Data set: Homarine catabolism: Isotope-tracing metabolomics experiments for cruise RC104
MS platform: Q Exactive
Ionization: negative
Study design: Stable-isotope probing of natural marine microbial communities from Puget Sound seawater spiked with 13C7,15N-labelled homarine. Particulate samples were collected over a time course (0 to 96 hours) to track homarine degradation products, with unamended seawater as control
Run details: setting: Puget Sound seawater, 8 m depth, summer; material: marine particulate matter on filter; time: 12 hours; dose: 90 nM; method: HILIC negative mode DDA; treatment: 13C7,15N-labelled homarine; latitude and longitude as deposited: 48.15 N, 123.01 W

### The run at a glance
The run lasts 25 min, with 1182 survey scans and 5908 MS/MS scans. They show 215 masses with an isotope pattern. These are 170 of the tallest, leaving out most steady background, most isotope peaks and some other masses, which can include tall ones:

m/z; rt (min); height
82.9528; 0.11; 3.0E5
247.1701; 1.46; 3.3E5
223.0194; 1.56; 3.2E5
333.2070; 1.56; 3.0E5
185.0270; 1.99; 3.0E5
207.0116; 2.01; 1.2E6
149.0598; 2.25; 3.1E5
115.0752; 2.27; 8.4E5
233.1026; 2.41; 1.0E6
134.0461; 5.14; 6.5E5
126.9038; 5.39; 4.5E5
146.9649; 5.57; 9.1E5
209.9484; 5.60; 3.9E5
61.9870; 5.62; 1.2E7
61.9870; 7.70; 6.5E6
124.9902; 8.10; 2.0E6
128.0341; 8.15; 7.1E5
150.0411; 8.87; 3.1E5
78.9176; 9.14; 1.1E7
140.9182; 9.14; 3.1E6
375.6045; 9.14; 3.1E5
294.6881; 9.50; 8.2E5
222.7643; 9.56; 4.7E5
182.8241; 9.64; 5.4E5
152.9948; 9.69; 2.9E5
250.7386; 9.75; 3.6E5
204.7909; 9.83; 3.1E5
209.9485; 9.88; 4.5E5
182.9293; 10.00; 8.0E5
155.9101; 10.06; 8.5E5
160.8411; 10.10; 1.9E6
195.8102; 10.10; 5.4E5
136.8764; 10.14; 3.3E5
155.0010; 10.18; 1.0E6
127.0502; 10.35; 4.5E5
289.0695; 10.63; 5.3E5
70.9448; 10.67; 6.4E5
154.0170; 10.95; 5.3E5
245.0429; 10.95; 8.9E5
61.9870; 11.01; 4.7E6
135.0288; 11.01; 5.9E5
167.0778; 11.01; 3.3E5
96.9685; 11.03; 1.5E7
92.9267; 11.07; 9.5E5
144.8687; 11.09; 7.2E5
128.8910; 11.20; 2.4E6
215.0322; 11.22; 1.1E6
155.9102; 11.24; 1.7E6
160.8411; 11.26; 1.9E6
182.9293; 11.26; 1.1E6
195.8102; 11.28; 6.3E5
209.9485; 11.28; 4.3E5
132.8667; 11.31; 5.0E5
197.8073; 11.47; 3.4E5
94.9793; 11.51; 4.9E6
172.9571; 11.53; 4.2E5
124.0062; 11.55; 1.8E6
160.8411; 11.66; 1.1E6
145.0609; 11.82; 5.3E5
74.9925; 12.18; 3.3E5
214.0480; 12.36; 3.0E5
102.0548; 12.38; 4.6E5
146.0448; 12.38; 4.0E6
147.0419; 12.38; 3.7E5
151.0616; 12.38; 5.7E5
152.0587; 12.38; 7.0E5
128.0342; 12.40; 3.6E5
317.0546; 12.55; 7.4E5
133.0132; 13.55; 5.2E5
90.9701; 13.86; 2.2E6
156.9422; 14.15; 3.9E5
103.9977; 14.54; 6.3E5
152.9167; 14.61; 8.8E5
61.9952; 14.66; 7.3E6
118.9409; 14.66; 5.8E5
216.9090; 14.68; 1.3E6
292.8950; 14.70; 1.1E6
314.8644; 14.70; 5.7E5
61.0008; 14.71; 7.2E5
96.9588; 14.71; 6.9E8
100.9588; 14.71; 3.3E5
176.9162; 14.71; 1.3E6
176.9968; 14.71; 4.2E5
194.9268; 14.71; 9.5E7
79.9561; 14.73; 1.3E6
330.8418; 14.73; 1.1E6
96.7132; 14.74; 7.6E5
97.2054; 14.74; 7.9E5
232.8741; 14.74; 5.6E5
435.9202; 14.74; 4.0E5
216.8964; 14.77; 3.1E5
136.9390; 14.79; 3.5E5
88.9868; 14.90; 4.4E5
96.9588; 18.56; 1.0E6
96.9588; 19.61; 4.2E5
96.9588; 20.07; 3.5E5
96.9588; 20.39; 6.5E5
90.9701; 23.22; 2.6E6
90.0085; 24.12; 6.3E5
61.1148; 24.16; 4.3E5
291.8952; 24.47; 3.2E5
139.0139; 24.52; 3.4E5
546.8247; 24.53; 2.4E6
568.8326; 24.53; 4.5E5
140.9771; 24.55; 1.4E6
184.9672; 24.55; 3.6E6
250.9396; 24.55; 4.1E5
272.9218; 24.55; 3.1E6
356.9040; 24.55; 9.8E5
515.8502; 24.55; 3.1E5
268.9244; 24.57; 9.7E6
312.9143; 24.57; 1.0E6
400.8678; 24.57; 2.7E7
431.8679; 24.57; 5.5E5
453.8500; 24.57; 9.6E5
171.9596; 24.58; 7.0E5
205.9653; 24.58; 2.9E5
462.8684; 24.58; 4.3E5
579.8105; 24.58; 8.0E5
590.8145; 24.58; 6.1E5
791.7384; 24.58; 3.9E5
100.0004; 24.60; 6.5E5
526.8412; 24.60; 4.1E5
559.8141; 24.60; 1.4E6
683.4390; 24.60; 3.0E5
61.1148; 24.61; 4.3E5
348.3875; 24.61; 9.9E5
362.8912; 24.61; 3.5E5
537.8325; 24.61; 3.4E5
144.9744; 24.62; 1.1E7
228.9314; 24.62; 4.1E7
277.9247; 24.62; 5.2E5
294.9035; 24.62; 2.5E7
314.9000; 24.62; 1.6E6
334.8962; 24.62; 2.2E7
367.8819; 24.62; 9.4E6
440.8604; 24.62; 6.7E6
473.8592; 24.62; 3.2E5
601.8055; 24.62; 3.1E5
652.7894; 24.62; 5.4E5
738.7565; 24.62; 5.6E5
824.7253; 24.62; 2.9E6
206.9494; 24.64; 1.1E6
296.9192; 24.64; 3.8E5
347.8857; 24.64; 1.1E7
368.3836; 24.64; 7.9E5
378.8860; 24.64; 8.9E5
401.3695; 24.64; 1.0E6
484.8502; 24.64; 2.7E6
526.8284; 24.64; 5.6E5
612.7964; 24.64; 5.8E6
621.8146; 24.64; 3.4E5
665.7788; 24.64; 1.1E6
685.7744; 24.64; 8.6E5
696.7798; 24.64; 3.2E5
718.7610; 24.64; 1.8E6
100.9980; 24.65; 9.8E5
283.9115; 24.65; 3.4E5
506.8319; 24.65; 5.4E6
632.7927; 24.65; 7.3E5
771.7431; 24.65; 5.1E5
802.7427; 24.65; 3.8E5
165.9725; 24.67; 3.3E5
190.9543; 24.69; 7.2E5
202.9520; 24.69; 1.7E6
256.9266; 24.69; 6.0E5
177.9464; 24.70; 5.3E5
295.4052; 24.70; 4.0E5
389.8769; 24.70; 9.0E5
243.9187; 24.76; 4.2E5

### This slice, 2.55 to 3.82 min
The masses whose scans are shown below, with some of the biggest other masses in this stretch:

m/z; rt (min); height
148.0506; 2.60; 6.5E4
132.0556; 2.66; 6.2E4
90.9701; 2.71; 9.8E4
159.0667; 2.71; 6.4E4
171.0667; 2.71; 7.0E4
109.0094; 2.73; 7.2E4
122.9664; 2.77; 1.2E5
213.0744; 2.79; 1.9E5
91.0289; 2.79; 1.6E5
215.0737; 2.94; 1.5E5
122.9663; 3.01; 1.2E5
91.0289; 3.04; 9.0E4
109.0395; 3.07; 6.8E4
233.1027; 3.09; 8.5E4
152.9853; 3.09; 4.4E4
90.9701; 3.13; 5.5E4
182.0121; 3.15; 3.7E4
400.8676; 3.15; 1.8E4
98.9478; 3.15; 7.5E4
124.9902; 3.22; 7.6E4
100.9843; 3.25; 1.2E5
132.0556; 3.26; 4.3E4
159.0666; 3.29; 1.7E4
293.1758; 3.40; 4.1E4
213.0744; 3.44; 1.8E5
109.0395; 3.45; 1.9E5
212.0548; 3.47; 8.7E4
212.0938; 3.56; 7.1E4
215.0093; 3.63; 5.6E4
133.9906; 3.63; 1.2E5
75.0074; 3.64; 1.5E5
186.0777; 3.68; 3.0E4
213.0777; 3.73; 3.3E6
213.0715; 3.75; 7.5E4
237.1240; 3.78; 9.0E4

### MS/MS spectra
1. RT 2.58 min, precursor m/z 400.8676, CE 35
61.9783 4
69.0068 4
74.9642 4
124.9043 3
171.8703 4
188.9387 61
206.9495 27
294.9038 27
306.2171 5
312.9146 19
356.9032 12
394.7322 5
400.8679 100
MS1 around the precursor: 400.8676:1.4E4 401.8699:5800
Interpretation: Reads as inorganic or metal-containing ion.

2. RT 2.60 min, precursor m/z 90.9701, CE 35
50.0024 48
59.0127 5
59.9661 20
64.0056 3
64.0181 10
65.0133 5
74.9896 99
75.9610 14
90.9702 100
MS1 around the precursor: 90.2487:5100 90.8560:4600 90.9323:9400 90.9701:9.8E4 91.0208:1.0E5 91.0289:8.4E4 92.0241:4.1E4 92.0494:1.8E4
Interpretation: Unknown. The spectrum may be mixed.

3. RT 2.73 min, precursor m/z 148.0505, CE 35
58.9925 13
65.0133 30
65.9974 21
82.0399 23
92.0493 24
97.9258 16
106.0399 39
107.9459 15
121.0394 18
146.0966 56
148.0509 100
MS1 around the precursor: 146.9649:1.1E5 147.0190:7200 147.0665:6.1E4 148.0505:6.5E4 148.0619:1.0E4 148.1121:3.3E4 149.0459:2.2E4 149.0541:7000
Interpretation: Losses from the precursor: HCN to 121.0394, C2H2O to 106.0399. Fragments with one fitting formula: 106.0399 C5H4N3-, 92.0493 C6H6N-, 82.0399 C3H4N3-.

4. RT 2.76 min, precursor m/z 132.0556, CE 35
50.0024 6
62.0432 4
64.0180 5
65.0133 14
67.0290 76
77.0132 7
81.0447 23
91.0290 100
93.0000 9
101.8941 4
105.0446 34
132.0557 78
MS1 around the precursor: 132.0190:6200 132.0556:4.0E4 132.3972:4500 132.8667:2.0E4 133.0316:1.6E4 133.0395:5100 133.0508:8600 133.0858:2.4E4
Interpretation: Losses from the precursor: HCN to 105.0446. Fragments with one fitting formula: 105.0446 C6H5N2-, 91.0290 C5H3N2-.

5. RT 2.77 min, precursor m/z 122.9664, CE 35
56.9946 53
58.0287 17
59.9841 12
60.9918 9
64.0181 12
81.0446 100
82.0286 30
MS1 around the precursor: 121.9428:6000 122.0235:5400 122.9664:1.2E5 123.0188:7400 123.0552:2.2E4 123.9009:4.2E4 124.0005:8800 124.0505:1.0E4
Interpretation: Unknown.

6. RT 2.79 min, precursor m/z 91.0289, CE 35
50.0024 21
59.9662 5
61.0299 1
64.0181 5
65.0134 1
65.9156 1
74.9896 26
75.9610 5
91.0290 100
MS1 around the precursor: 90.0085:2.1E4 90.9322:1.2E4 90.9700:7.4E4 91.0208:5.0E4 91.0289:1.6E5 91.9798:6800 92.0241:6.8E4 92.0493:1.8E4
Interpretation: Losses from the precursor: HCN to 64.0181. Fragments with one fitting formula: 64.0181 C4H2N-.

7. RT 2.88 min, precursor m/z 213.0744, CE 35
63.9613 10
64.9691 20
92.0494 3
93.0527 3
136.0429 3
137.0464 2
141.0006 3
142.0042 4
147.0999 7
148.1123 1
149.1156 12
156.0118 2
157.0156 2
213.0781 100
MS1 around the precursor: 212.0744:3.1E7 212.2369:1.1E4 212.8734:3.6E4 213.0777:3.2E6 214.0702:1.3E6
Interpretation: Fragments with one fitting formula: 92.0494 C6H6N-. The spectrum may be mixed.

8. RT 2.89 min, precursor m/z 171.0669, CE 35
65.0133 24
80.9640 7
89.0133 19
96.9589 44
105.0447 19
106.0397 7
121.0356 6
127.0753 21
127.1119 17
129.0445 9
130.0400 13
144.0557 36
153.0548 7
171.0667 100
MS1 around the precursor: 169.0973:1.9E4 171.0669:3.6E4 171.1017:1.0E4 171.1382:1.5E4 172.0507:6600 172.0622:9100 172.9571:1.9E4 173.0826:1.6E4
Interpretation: Tentative composition C9H7N4-. The call may need more than this one scan.
Possible structures for C9H8N4 [M-H]- (probability): 2-(2-phenylhydrazinyl)propanedinitrile, N#CC(C#N)NNc1ccccc1 14%; CC(CC(C#N)C#N)C(C#N)C#N (in silico) 5%; 2-ethylpropane-1,1,3,3-tetracarbonitrile, CCC(C(C#N)C#N)C(C#N)C#N 4%; something else 77%
Peak formulas, by exact mass: 171.0667 = precursor; 144.0557 = C8H6N3- (HCN lost); 130.0400 = C7H4N3- (C2H3N lost); 129.0445 = C8H5N2- (CH2N2 lost); 106.0397 = C5H4N3- (C4H3N lost); 105.0447 = C6H5N2- (C3H2N2 lost); 65.0133 = C3HN2- (C6H6N2 lost)

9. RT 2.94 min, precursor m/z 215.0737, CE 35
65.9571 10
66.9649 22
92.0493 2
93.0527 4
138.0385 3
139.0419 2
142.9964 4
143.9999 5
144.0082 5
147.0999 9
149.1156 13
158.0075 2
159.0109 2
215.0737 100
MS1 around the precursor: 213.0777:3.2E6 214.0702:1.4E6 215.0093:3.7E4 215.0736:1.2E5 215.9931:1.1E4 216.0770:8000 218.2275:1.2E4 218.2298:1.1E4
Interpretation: Not annotated.

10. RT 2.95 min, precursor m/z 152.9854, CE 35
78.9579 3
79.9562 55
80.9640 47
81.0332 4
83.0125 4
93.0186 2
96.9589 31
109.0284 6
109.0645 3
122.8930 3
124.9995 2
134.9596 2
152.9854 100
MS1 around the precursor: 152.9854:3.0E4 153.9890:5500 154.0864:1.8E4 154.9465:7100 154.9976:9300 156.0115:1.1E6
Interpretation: No confident match or formula.

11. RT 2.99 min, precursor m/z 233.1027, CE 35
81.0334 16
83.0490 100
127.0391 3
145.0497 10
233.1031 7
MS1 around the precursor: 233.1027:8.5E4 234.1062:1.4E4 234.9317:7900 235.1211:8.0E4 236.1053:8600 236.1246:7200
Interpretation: Tentative composition C10H17O6-.
Possible structures for C10H18O6 [M-H]- (probability): 6-[2-(2-hydroxyethoxy)ethoxy]-6-oxohexanoic acid, O=C(O)CCCCC(=O)OCCOCCO 16%; 6-(2,4-dihydroxybutoxy)-6-oxohexanoic acid, O=C(O)CCCCC(=O)OCC(O)CCO 3%; something else 81%
Peak formulas, by exact mass: 233.1031 = precursor; 145.0497 = C6H9O4- (C4H8O2 lost); 83.0490 = C5H7O- (C5H10O5 lost); 81.0334 = C5H5O- (C5H12O5 lost)

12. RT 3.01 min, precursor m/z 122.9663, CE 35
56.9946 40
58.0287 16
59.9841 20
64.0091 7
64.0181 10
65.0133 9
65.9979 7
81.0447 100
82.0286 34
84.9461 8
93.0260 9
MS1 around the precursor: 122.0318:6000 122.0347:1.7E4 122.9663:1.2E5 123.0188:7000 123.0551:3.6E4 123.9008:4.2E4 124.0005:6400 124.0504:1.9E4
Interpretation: Unassigned.

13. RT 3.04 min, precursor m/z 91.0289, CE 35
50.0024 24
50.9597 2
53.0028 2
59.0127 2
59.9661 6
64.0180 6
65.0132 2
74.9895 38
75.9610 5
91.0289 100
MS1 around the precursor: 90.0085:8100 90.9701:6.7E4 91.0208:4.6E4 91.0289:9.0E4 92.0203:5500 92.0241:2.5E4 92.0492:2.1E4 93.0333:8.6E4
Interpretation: Fragments with one fitting formula: 64.0180 C4H2N-. The spectrum may be mixed.

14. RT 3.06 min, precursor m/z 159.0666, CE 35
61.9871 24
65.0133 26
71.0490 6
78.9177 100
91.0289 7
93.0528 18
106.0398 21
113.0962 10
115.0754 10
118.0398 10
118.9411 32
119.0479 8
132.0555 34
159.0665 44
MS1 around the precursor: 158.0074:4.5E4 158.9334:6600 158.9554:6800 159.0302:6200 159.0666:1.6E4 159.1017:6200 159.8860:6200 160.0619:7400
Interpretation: Tentative composition C8H7N4-. A better scan would help confirm this. The spectrum may be mixed.

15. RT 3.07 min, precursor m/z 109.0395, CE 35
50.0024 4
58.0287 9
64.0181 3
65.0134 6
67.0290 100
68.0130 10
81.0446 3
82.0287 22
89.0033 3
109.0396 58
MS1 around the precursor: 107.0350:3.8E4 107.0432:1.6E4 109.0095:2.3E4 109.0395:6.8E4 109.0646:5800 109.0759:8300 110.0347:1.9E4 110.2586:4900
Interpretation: Losses from the precursor: HCN to 82.0287, C2H2O to 67.0290. Fragments with one fitting formula: 82.0287 C4H4NO-, 68.0130 C3H2NO-, 67.0290 C3H3N2-.

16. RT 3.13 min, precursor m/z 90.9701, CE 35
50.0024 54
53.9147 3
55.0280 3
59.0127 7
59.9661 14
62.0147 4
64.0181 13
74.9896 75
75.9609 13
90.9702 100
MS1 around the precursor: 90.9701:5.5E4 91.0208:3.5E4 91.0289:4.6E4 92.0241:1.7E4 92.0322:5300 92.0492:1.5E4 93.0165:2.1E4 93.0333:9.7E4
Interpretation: No annotation. The spectrum may be mixed.

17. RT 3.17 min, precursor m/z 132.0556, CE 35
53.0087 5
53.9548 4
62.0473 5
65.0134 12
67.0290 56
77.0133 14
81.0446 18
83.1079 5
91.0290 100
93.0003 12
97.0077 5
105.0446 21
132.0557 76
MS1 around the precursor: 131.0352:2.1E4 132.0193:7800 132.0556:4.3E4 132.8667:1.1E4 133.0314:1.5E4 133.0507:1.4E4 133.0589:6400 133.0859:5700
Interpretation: Losses from the precursor: HCN to 105.0446. Fragments with one fitting formula: 105.0446 C6H5N2-, 91.0290 C5H3N2-.

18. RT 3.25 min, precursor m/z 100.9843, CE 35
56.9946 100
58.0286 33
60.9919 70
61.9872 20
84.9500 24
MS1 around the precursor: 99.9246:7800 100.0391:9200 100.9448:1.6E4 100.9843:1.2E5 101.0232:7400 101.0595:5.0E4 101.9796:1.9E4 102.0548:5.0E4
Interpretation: Losses from the precursor: CO2 to 56.9946.

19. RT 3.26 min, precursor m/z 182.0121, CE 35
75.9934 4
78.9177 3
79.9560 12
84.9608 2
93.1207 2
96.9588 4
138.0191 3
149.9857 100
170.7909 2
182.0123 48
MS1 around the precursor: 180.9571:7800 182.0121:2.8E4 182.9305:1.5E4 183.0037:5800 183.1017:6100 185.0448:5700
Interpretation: C4H8NO5S-; most likely C4H9NO5S as [M-H]-. No structure assigned.
Possible structures for C4H9NO5S [M-H]- (probability): 2-(methoxycarbonylamino)ethanesulfonic acid, COC(=O)NCCS(=O)(=O)O 61%; something else 39%
Peak formulas, by exact mass: 182.0123 = precursor; 149.9857 = C3H4NO4S- (CH4O lost); 96.9588 = HO4S- (C4H7NO lost)

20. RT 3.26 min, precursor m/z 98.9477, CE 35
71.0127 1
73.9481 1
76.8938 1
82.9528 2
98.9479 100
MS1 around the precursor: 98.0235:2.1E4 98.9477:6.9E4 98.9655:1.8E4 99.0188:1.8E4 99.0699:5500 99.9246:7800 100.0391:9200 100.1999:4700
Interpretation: Reads as inorganic or metal-containing ion.

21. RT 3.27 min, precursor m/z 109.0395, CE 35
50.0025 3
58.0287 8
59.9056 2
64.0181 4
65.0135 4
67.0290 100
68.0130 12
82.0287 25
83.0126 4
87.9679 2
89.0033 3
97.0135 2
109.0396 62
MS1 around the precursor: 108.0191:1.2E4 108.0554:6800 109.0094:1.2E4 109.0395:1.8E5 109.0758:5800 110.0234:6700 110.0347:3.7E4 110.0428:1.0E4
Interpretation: Losses from the precursor: HCN to 82.0287, C2H2O to 67.0290. Fragments with one fitting formula: 82.0287 C4H4NO-, 68.0130 C3H2NO-, 67.0290 C3H3N2-.

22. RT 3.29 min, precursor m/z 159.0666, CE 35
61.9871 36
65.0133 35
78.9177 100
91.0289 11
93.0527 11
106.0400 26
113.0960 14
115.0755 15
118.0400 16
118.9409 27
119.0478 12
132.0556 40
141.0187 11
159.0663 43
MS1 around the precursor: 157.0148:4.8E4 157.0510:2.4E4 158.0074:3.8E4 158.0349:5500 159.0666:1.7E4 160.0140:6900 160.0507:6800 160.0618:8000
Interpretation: Tentative composition C8H7N4-. A better scan would help confirm this.

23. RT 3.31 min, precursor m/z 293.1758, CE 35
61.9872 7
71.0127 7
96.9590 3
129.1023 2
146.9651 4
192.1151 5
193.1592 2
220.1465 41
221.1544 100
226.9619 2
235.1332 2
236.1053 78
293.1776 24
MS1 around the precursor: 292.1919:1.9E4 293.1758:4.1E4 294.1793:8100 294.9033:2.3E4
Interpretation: Ion formula C17H25O4-; adduct and structure open. A better scan would help confirm this.

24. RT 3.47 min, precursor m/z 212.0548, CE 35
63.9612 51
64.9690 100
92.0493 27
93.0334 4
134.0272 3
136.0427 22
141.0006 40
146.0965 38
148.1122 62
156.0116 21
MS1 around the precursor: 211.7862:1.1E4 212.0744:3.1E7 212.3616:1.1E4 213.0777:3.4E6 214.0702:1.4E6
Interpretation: Fragments with one fitting formula: 92.0493 C6H6N-. The spectrum may be mixed.

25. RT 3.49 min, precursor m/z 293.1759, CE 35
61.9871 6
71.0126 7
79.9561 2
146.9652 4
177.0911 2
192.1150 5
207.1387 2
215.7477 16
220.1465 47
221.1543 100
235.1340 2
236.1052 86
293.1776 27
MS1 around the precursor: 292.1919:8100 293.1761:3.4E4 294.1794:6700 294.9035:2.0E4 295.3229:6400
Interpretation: Ion formula C17H25O4-; adduct and structure open. A better scan would help confirm this.

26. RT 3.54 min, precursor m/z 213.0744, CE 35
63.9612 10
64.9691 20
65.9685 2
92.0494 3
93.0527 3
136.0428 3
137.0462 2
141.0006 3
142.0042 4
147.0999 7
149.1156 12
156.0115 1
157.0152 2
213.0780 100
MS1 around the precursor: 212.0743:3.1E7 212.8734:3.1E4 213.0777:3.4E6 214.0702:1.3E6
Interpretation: Fragments with one fitting formula: 92.0494 C6H6N-. The spectrum may be mixed.

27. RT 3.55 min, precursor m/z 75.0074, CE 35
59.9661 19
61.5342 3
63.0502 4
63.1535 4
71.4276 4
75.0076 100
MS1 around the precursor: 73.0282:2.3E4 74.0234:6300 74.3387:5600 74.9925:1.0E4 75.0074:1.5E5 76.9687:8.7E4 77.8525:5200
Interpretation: Reads as inorganic or metal-containing ion. A better scan would help confirm this.

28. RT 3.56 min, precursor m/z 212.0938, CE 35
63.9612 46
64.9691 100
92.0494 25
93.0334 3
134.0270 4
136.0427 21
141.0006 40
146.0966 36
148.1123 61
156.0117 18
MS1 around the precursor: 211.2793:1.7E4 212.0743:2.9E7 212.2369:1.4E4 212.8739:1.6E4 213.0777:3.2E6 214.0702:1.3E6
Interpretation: Fragments with one fitting formula: 148.1123 C10H14N-, 146.0966 C10H12N-, 92.0494 C6H6N-. The spectrum may be mixed.

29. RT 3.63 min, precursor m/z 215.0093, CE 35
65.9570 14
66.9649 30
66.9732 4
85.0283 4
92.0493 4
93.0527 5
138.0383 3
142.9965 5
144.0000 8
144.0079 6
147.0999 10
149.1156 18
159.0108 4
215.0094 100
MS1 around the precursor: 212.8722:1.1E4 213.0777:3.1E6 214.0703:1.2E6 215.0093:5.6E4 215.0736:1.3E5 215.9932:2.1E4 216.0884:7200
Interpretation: Fragments with one fitting formula: 85.0283 C4H5O2-. The spectrum may be mixed.

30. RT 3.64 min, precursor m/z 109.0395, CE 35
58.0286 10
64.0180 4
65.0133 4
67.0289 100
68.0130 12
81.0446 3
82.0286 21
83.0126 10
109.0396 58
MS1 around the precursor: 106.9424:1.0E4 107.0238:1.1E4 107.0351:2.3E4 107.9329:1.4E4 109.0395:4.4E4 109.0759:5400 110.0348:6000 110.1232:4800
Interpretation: Losses from the precursor: HCN to 82.0286, C2H2O to 67.0289. Fragments with one fitting formula: 82.0286 C4H4NO-, 68.0130 C3H2NO-, 67.0289 C3H3N2-.

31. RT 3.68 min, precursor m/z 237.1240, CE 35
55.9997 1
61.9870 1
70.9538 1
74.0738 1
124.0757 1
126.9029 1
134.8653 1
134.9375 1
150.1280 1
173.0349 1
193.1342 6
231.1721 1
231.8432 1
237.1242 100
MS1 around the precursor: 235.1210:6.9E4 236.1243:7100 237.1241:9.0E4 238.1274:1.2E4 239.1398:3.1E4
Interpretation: Fragments with one fitting formula: 150.1280 C10H16N-, 124.0757 C7H10NO-.

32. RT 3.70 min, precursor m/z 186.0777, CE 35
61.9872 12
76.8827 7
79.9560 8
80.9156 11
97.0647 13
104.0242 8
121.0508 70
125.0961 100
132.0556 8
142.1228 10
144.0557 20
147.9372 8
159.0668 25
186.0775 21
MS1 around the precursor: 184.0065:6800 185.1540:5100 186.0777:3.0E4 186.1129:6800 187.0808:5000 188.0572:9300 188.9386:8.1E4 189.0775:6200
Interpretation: Tentative composition C9H8N5-. The call may need more than this one scan.

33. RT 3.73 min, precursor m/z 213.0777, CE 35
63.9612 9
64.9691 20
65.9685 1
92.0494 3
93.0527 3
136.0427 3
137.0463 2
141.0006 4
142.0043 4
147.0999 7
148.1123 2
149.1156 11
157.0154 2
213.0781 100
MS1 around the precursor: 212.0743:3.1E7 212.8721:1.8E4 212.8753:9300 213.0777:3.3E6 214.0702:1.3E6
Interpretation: Fragments with one fitting formula: 148.1123 C10H14N-, 92.0494 C6H6N-.

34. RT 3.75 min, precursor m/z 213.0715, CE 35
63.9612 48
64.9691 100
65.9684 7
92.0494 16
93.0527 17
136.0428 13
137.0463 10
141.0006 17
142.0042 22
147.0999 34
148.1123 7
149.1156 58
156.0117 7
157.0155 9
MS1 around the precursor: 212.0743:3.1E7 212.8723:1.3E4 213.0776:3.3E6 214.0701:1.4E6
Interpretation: Unknown. The spectrum may be mixed.

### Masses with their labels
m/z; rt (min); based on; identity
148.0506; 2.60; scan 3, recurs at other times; no label (perhaps background, or a peak's tail)
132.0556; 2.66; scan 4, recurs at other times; no label (perhaps background, or a peak's tail)
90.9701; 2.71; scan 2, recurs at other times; no label (perhaps background, or a peak's tail)
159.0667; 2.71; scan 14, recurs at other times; tentatively C8H7N4- (the spectrum may be mixed) (perhaps background, or a peak's tail)
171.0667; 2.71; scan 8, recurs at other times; tentatively C9H7N4- (perhaps background, or a peak's tail)
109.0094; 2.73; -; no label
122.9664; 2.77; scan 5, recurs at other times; no label (perhaps background, or a peak's tail)
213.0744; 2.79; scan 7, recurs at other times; no label (perhaps background, or a peak's tail)
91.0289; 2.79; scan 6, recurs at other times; no label (perhaps background, or a peak's tail)
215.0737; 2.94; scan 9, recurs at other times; no label (perhaps background, or a peak's tail)
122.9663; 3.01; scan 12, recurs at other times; no label (perhaps background, or a peak's tail)
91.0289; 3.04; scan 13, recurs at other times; no label (perhaps background, or a peak's tail)
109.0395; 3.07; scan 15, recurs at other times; no label (perhaps background, or a peak's tail)
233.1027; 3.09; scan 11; tentatively C10H17O6-
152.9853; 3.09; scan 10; no label
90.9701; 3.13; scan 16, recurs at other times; no label (perhaps background, or a peak's tail)
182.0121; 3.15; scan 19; probably C4H9NO5S [M-H]-
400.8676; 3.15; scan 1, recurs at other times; probably an inorganic or metal-containing ion (perhaps background, or a peak's tail)
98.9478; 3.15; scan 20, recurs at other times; probably an inorganic or metal-containing ion (perhaps background, or a peak's tail)
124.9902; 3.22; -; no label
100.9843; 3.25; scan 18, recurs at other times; no label (perhaps background, or a peak's tail)
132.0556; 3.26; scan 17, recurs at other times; no label (perhaps background, or a peak's tail)
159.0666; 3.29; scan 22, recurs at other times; tentatively C8H7N4- (perhaps background, or a peak's tail)
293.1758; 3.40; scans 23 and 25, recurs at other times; probably C17H25O4- (perhaps background, or a peak's tail)
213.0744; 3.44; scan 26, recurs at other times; no label (perhaps background, or a peak's tail)
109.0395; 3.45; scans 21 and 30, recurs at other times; no label (perhaps background, or a peak's tail)
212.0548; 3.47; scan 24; no label
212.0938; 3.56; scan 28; no label
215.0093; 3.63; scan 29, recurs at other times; no label (perhaps background, or a peak's tail)
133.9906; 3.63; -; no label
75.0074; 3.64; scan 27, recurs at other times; probably an inorganic or metal-containing ion (perhaps background, or a peak's tail)
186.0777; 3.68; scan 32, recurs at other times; tentatively C9H8N5- (perhaps background, or a peak's tail)
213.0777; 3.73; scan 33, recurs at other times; no label (perhaps background, or a peak's tail)
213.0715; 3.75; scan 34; no label
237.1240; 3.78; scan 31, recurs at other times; no label (perhaps background, or a peak's tail)